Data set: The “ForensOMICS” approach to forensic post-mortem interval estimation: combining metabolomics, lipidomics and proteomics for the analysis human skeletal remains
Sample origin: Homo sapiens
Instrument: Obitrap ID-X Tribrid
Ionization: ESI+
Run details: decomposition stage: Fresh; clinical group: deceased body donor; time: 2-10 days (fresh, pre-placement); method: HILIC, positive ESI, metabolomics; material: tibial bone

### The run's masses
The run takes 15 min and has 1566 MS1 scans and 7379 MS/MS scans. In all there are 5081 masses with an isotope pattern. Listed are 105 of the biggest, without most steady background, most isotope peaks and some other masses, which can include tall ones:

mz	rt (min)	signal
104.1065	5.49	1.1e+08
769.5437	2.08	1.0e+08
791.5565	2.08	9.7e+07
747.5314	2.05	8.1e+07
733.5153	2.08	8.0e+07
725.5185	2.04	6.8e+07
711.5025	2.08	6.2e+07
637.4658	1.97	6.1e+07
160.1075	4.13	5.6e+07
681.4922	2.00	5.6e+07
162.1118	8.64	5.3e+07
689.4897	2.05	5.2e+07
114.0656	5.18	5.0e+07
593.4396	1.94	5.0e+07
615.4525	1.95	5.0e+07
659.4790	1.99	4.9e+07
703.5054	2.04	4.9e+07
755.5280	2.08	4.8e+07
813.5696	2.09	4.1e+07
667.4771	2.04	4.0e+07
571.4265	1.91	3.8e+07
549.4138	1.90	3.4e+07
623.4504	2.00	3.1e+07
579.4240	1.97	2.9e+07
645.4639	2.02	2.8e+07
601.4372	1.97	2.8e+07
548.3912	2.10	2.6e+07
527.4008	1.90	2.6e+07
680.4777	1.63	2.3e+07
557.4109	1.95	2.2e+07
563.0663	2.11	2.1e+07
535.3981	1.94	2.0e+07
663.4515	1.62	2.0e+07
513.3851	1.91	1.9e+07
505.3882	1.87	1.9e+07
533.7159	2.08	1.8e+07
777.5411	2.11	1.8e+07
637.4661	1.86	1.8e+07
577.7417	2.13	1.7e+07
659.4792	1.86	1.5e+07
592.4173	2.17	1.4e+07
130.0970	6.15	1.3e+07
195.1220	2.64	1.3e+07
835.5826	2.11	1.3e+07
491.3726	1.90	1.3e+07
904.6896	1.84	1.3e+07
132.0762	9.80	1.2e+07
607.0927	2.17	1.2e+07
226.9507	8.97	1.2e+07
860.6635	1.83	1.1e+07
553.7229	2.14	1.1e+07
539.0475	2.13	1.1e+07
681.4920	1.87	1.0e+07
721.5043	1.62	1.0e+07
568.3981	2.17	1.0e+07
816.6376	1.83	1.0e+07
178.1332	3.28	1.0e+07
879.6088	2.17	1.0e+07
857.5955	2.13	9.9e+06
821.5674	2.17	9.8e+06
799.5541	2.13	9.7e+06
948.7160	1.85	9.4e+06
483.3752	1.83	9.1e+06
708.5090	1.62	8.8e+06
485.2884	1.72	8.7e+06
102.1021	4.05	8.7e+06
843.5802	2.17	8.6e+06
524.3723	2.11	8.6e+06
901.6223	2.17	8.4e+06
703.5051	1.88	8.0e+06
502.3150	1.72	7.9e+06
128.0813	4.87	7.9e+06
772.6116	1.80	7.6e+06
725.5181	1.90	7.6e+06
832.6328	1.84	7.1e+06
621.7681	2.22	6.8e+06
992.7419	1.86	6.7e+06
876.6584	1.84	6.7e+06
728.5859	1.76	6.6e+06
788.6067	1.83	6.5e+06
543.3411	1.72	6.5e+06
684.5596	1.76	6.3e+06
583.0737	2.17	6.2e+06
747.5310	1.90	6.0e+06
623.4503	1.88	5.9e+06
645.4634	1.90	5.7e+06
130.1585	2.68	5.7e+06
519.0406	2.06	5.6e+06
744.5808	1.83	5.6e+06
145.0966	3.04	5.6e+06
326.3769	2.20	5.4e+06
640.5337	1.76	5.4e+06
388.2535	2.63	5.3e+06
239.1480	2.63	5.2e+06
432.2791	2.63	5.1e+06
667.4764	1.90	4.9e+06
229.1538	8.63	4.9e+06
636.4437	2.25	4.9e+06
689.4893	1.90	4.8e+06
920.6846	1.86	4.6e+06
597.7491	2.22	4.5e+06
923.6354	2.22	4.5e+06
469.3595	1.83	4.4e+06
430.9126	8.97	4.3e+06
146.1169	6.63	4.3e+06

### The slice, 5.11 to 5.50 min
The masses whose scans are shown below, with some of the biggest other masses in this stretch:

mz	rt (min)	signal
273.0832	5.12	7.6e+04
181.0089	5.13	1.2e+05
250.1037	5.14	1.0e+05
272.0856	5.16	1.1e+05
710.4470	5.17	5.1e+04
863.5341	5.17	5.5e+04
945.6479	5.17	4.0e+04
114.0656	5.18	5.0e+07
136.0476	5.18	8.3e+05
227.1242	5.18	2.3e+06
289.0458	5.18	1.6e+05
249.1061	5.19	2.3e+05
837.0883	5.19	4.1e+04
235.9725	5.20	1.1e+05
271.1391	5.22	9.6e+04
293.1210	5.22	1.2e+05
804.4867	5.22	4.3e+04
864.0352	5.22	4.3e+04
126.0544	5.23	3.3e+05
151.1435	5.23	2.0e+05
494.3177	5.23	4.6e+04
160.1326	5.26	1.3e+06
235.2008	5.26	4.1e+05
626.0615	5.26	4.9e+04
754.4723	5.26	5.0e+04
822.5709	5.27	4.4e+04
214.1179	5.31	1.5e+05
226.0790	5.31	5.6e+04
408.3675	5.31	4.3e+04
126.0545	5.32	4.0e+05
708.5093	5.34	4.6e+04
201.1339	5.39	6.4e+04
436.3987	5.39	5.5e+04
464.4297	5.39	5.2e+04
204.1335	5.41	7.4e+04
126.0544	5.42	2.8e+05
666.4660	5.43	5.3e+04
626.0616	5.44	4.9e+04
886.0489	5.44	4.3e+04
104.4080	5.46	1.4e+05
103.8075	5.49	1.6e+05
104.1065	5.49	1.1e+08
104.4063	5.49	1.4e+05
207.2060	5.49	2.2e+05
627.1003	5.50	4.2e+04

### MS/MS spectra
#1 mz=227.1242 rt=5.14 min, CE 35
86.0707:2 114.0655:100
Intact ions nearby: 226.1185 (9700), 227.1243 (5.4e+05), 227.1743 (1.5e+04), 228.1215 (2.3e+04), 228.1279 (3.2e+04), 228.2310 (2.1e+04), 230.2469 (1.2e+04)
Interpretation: Composition C8H15N6O2+; not identified further. Estimated probability 0.99.
Fragment ions: m/z 114.0655 C4H8N3O+

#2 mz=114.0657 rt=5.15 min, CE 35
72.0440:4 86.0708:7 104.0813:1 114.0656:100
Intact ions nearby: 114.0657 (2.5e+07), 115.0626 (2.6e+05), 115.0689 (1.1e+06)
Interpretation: Composition C4H8N3O+; not identified further. Possibly formed in the source. Estimated probability 1.00.
Fragment ions: m/z 72.0440 C3H6NO+; m/z 86.0708 C3H8N3+; m/z 114.0656 C4H8N3O+ (precursor)

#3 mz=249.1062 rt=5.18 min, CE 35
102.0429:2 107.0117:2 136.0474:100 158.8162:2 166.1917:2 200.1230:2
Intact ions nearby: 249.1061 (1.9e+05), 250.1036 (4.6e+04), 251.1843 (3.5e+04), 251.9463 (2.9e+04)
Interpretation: Comes out with scan 2, and together they fit one molecule, C4H7N3O, as [M+H]+ there and [2M+Na]+ here. So this ion is probably C8H14N6NaO2+.
Fragment ions: m/z 136.0474 C4H7N3NaO+

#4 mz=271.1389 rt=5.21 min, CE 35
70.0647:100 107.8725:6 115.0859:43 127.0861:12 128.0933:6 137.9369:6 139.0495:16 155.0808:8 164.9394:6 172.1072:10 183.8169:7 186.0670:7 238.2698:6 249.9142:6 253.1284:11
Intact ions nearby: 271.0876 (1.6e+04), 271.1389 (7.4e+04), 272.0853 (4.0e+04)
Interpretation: Ion C11H19N4O4+, likely [M+H]+ of C11H18N4O4; structure open. Estimated probability 0.97.
Fragment ions: m/z 70.0647 C4H8N+; m/z 115.0859 C5H11N2O+; m/z 127.0861 C6H11N2O+; m/z 139.0495 C6H7N2O2+; m/z 155.0808 C7H11N2O2+; m/z 172.1072 C7H14N3O2+; m/z 253.1284 C11H17N4O3+
Candidates for C11H18N4O4 [M+H]+, with the chance of each: CC(=O)NCC(=O)NCC(=O)N1CCCC1C(N)=O (in silico), p=0.19; none of these, p=0.81

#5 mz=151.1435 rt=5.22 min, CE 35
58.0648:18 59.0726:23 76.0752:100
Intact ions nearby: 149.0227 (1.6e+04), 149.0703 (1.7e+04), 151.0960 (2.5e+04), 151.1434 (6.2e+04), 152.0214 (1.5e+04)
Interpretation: Composition C6H19N2O2+; not identified further. Estimated probability 1.00. Class: Organonitrogen compounds.
Fragment ions: m/z 58.0648 C3H8N+; m/z 76.0752 C3H10NO+

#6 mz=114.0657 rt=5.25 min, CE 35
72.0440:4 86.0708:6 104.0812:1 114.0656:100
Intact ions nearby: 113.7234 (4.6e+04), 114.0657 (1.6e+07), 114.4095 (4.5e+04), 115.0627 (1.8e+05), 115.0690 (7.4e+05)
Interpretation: Composition C4H8N3O+; not identified further. Possibly formed in the source. Estimated probability 1.00.
Fragment ions: m/z 72.0440 C3H6NO+; m/z 86.0708 C3H8N3+; m/z 114.0656 C4H8N3O+ (precursor)

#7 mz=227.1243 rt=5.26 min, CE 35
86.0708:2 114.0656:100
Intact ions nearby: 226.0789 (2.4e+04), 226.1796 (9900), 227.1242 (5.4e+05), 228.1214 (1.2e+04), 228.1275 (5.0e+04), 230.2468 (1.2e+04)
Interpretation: Appears at about the same time as scan 2, and the two masses fit one molecule, C4H7N3O, as [M+H]+ there and [2M+H]+ here. That would make the ion C8H15N6O2+.
Fragment ions: m/z 114.0656 C4H8N3O+

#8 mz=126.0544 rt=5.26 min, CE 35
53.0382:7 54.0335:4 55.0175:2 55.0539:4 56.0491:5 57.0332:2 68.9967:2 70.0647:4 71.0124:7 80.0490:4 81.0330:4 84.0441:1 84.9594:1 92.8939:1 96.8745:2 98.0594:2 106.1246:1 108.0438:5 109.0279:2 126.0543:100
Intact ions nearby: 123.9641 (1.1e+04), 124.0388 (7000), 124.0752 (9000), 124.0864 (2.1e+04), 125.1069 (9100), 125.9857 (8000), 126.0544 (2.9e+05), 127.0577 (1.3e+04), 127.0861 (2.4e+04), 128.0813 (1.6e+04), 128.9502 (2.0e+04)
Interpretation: Ion C6H8NO2+, likely [M+H]+ of C6H7NO2; structure open. Estimated probability 0.99.
Fragment ions: m/z 53.0382 C4H5+; m/z 54.0335 C3H4N+; m/z 55.0175 C3H3O+; m/z 55.0539 C4H7+; m/z 56.0491 C3H6N+; m/z 57.0332 C3H5O+; m/z 68.9967 C3HO2+; m/z 70.0647 C4H8N+; m/z 71.0124 C3H3O2+; m/z 80.0490 C5H6N+; m/z 81.0330 C5H5O+; m/z 84.0441 C4H6NO+; m/z 98.0594 C5H8NO+; m/z 108.0438 C6H6NO+; m/z 109.0279 C6H5O2+; m/z 126.0543 C6H8NO2+ (precursor)
Candidates for C6H7NO2 [M+H]+, with the chance of each: 2-methyl-4H-1,4-oxazepin-5-one, CC1=CNC(=O)C=CO1, p=0.06; Cc1occc(=O)c1N (in silico), p=0.04; Cc1c(N)occc1=O (in silico), p=0.03; none of these, p=0.87

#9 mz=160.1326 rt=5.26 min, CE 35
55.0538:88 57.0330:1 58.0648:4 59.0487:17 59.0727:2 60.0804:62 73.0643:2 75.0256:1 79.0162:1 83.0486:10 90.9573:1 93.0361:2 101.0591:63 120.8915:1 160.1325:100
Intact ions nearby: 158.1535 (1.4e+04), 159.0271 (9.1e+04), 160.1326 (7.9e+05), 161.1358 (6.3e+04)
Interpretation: Composition C8H18NO2+; not identified further. Possibly formed in the source. Estimated probability 1.00.
Fragment ions: m/z 55.0538 C4H7+; m/z 58.0648 C3H8N+; m/z 59.0487 C3H7O+; m/z 60.0804 C3H10N+; m/z 83.0486 C5H7O+; m/z 101.0591 C5H9O2+; m/z 160.1325 C8H18NO2+ (precursor)

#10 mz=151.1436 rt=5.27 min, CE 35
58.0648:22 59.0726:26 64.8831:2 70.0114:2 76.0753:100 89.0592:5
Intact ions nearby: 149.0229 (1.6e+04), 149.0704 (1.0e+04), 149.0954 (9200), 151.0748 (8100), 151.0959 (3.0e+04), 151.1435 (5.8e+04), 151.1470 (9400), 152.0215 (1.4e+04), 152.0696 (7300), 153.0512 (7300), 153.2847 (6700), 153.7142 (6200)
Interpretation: Composition C6H19N2O2+; not identified further. Estimated probability 1.00.
Fragment ions: m/z 58.0648 C3H8N+; m/z 76.0753 C3H10NO+

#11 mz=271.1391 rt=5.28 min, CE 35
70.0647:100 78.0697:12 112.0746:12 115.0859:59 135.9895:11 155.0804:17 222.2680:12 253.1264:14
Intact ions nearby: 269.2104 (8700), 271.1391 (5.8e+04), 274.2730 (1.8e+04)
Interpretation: Ion C11H19N4O4+, likely [M+H]+ of C11H18N4O4; structure open. Estimated probability 0.95.
Fragment ions: m/z 70.0647 C4H8N+; m/z 112.0746 C6H10NO+; m/z 115.0859 C5H11N2O+; m/z 155.0804 C7H11N2O2+
Candidates for C11H18N4O4 [M+H]+, with the chance of each: CC(=O)NCC(=O)NCC(=O)N1CCCC1C(N)=O (in silico), p=0.19; none of these, p=0.81

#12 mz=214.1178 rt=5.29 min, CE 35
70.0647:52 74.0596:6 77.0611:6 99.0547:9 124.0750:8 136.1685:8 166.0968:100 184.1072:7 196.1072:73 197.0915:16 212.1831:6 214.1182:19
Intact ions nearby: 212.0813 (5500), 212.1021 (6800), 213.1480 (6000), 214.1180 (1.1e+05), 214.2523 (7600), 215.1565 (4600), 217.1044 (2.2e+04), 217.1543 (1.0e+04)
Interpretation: Ion C9H16N3O3+, likely [M+H]+ of C9H15N3O3; structure open. Estimated probability 0.74.
Fragment ions: m/z 70.0647 C4H8N+; m/z 74.0596 C3H8NO+; m/z 99.0547 C4H7N2O+; m/z 124.0750 C7H10NO+; m/z 166.0968 C8H12N3O+; m/z 184.1072 C8H14N3O2+; m/z 196.1072 C9H14N3O2+; m/z 197.0915 C9H13N2O3+; m/z 214.1182 C9H16N3O3+ (precursor)

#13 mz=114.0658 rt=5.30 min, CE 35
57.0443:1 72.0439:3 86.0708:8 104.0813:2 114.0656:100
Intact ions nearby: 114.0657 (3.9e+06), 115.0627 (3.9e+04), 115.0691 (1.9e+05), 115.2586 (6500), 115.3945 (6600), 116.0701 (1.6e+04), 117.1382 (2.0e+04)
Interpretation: Composition C4H8N3O+; not identified further. Possibly formed in the source. Estimated probability 1.00.
Fragment ions: m/z 57.0443 C2H5N2+; m/z 72.0439 C3H6NO+; m/z 86.0708 C3H8N3+; m/z 114.0656 C4H8N3O+ (precursor)

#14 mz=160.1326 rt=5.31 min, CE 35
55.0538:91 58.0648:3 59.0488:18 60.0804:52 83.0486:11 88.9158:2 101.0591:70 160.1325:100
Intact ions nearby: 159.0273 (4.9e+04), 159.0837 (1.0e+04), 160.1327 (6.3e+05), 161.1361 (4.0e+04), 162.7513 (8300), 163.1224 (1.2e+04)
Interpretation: Composition C8H18NO2+; not identified further. Possibly formed in the source. Estimated probability 1.00.
Fragment ions: m/z 55.0538 C4H7+; m/z 59.0488 C3H7O+; m/z 60.0804 C3H10N+; m/z 83.0486 C5H7O+; m/z 101.0591 C5H9O2+; m/z 160.1325 C8H18NO2+ (precursor)

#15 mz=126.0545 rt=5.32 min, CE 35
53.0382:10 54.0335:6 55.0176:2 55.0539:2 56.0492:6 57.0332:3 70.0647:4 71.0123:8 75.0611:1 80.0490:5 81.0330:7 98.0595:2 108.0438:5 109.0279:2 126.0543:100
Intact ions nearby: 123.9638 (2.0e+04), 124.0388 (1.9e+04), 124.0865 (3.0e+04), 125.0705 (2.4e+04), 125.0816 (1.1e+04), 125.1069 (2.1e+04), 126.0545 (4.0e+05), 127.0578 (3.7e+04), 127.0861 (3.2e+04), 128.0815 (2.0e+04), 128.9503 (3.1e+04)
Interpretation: Ion C6H8NO2+, likely [M+H]+ of C6H7NO2; structure open. Estimated probability 0.99.
Fragment ions: m/z 53.0382 C4H5+; m/z 54.0335 C3H4N+; m/z 55.0176 C3H3O+; m/z 55.0539 C4H7+; m/z 56.0492 C3H6N+; m/z 57.0332 C3H5O+; m/z 70.0647 C4H8N+; m/z 71.0123 C3H3O2+; m/z 80.0490 C5H6N+; m/z 81.0330 C5H5O+; m/z 98.0595 C5H8NO+; m/z 108.0438 C6H6NO+; m/z 109.0279 C6H5O2+; m/z 126.0543 C6H8NO2+ (precursor)
Candidates for C6H7NO2 [M+H]+, with the chance of each: 2-methyl-4H-1,4-oxazepin-5-one, CC1=CNC(=O)C=CO1, p=0.06; Cc1occc(=O)c1N (in silico), p=0.04; Cc1c(N)occc1=O (in silico), p=0.03; none of these, p=0.87

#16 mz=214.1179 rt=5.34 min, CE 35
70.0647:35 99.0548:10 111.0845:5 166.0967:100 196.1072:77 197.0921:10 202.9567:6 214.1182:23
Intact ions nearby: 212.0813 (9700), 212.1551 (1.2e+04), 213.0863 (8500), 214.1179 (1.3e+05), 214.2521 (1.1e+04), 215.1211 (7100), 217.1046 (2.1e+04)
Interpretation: Ion C9H16N3O3+, likely [M+H]+ of C9H15N3O3; structure open. Estimated probability 0.74.
Fragment ions: m/z 70.0647 C4H8N+; m/z 99.0548 C4H7N2O+; m/z 166.0967 C8H12N3O+; m/z 196.1072 C9H14N3O2+; m/z 214.1182 C9H16N3O3+ (precursor)

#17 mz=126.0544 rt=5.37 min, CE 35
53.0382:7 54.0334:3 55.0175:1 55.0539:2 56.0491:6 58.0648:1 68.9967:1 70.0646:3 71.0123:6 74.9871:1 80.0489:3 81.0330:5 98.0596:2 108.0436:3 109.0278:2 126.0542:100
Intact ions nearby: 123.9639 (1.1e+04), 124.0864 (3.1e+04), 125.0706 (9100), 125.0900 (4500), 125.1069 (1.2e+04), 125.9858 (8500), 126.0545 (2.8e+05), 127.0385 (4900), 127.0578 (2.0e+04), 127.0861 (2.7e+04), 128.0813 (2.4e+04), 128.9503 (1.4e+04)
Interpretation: Ion C6H8NO2+, likely [M+H]+ of C6H7NO2; structure open. Estimated probability 0.99.
Fragment ions: m/z 53.0382 C4H5+; m/z 54.0334 C3H4N+; m/z 55.0175 C3H3O+; m/z 55.0539 C4H7+; m/z 56.0491 C3H6N+; m/z 68.9967 C3HO2+; m/z 70.0646 C4H8N+; m/z 71.0123 C3H3O2+; m/z 80.0489 C5H6N+; m/z 81.0330 C5H5O+; m/z 98.0596 C5H8NO+; m/z 108.0436 C6H6NO+; m/z 109.0278 C6H5O2+; m/z 126.0542 C6H8NO2+ (precursor)
Candidates for C6H7NO2 [M+H]+, with the chance of each: 2-methyl-4H-1,4-oxazepin-5-one, CC1=CNC(=O)C=CO1, p=0.06; Cc1occc(=O)c1N (in silico), p=0.04; Cc1c(N)occc1=O (in silico), p=0.03; none of these, p=0.87

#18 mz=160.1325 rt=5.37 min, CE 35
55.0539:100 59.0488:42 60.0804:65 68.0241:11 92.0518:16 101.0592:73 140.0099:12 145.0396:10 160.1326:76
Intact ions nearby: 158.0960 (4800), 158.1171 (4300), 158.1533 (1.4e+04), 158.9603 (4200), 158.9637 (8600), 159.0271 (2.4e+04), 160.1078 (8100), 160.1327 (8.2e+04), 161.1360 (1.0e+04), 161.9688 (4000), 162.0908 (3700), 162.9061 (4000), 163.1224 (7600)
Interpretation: Composition C8H18NO2+; not identified further. Possibly formed in the source. Estimated probability 1.00.
Fragment ions: m/z 55.0539 C4H7+; m/z 59.0488 C3H7O+; m/z 60.0804 C3H10N+; m/z 101.0592 C5H9O2+; m/z 160.1326 C8H18NO2+ (precursor)

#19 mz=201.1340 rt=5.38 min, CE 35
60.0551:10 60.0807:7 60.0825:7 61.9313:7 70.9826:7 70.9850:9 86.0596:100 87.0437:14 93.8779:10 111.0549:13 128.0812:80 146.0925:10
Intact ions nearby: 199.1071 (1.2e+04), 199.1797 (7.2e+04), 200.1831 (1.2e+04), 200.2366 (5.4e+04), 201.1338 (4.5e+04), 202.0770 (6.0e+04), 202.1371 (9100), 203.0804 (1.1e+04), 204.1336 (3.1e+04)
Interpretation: Composition C8H17N4O2+; not identified further. Estimated probability 0.99.
Fragment ions: m/z 60.0807 C3H10N+; m/z 86.0596 C4H8NO+; m/z 87.0437 C4H7O2+; m/z 111.0549 C5H7N2O+; m/z 128.0812 C5H10N3O+; m/z 146.0925 C5H12N3O2+

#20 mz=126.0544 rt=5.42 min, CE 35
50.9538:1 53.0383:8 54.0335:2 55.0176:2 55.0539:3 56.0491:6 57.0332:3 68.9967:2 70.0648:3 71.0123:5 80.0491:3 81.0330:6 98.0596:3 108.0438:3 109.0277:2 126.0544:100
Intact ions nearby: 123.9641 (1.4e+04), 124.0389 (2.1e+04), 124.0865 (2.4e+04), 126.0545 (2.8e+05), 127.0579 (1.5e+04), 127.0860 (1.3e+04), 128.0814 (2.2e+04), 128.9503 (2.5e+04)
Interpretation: Ion C6H8NO2+, likely [M+H]+ of C6H7NO2; structure open. Estimated probability 0.99.
Fragment ions: m/z 53.0383 C4H5+; m/z 54.0335 C3H4N+; m/z 55.0176 C3H3O+; m/z 55.0539 C4H7+; m/z 56.0491 C3H6N+; m/z 57.0332 C3H5O+; m/z 68.9967 C3HO2+; m/z 70.0648 C4H8N+; m/z 71.0123 C3H3O2+; m/z 80.0491 C5H6N+; m/z 81.0330 C5H5O+; m/z 98.0596 C5H8NO+; m/z 108.0438 C6H6NO+; m/z 109.0277 C6H5O2+; m/z 126.0544 C6H8NO2+ (precursor)
Candidates for C6H7NO2 [M+H]+, with the chance of each: 2-methyl-4H-1,4-oxazepin-5-one, CC1=CNC(=O)C=CO1, p=0.06; Cc1occc(=O)c1N (in silico), p=0.04; Cc1c(N)occc1=O (in silico), p=0.03; none of these, p=0.87

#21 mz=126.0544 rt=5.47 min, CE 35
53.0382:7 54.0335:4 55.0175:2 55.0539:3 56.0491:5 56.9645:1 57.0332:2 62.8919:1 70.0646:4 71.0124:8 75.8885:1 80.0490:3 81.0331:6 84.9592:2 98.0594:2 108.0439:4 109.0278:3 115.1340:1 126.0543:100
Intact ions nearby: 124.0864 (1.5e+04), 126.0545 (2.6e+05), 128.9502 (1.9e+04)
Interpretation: Ion C6H8NO2+, likely [M+H]+ of C6H7NO2; structure open. Estimated probability 0.98.
Fragment ions: m/z 53.0382 C4H5+; m/z 54.0335 C3H4N+; m/z 55.0175 C3H3O+; m/z 55.0539 C4H7+; m/z 56.0491 C3H6N+; m/z 57.0332 C3H5O+; m/z 70.0646 C4H8N+; m/z 71.0124 C3H3O2+; m/z 80.0490 C5H6N+; m/z 81.0331 C5H5O+; m/z 98.0594 C5H8NO+; m/z 108.0439 C6H6NO+; m/z 109.0278 C6H5O2+; m/z 126.0543 C6H8NO2+ (precursor)
Candidates for C6H7NO2 [M+H]+, with the chance of each: 2-methyl-4H-1,4-oxazepin-5-one, CC1=CNC(=O)C=CO1, p=0.06; Cc1occc(=O)c1N (in silico), p=0.04; Cc1c(N)occc1=O (in silico), p=0.03; none of these, p=0.87

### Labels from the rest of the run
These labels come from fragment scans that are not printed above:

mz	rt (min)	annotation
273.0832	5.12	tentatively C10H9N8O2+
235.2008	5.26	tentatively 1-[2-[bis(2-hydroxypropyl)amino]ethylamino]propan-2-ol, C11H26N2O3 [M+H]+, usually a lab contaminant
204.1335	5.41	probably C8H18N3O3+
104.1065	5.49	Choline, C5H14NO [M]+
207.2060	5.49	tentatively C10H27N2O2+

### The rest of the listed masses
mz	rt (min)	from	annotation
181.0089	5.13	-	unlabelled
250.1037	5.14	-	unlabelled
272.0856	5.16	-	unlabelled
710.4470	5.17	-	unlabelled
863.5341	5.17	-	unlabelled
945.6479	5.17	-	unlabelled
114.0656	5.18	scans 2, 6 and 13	C4H8N3O+, which with 136.0476, 227.1242 and 249.1061 fits [M+H]+ of C4H7N3O
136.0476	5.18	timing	probably [M+Na]+ of the molecule that gives 114.0656 (C4H7N3O)
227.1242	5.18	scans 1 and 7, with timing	probably [2M+H]+ of the molecule that gives 114.0656 (C4H7N3O)
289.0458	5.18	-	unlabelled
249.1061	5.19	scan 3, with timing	probably [2M+Na]+ of the molecule that gives 114.0656 (C4H7N3O)
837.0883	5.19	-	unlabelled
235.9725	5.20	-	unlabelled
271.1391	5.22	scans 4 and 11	probably C11H18N4O4 [M+H]+
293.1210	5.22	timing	probably [M+Na]+ of the molecule that gives 271.1391 (C11H18N4O4)
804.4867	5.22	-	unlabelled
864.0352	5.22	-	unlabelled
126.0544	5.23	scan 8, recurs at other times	probably C6H7NO2 [M+H]+ (perhaps background, or a peak's tail)
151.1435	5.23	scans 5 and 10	C6H19N2O2+
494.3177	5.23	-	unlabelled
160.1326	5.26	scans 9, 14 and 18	C8H18NO2+
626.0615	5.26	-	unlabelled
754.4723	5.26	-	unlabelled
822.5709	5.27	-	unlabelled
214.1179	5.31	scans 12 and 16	probably C9H15N3O3 [M+H]+
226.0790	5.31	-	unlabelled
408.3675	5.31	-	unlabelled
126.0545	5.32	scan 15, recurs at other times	probably C6H7NO2 [M+H]+ (perhaps background, or a peak's tail)
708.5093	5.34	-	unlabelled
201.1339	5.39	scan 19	C8H17N4O2+
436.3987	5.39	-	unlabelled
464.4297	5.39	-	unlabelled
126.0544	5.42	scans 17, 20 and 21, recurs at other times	probably C6H7NO2 [M+H]+ (perhaps background, or a peak's tail)
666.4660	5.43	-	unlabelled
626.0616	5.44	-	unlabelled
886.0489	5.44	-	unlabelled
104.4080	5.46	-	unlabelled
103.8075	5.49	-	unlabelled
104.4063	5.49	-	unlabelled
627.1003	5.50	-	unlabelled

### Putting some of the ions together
- At 5.18 min, 4 masses probably come from one molecule, C4H7N3O: 114.0656 [M+H]+, 136.0476 [M+Na]+, 227.1242 [2M+H]+ and 249.1061 [2M+Na]+.
- At 5.22 min, 2 masses probably come from one molecule, C11H18N4O4: 271.1391 [M+H]+ and 293.1210 [M+Na]+.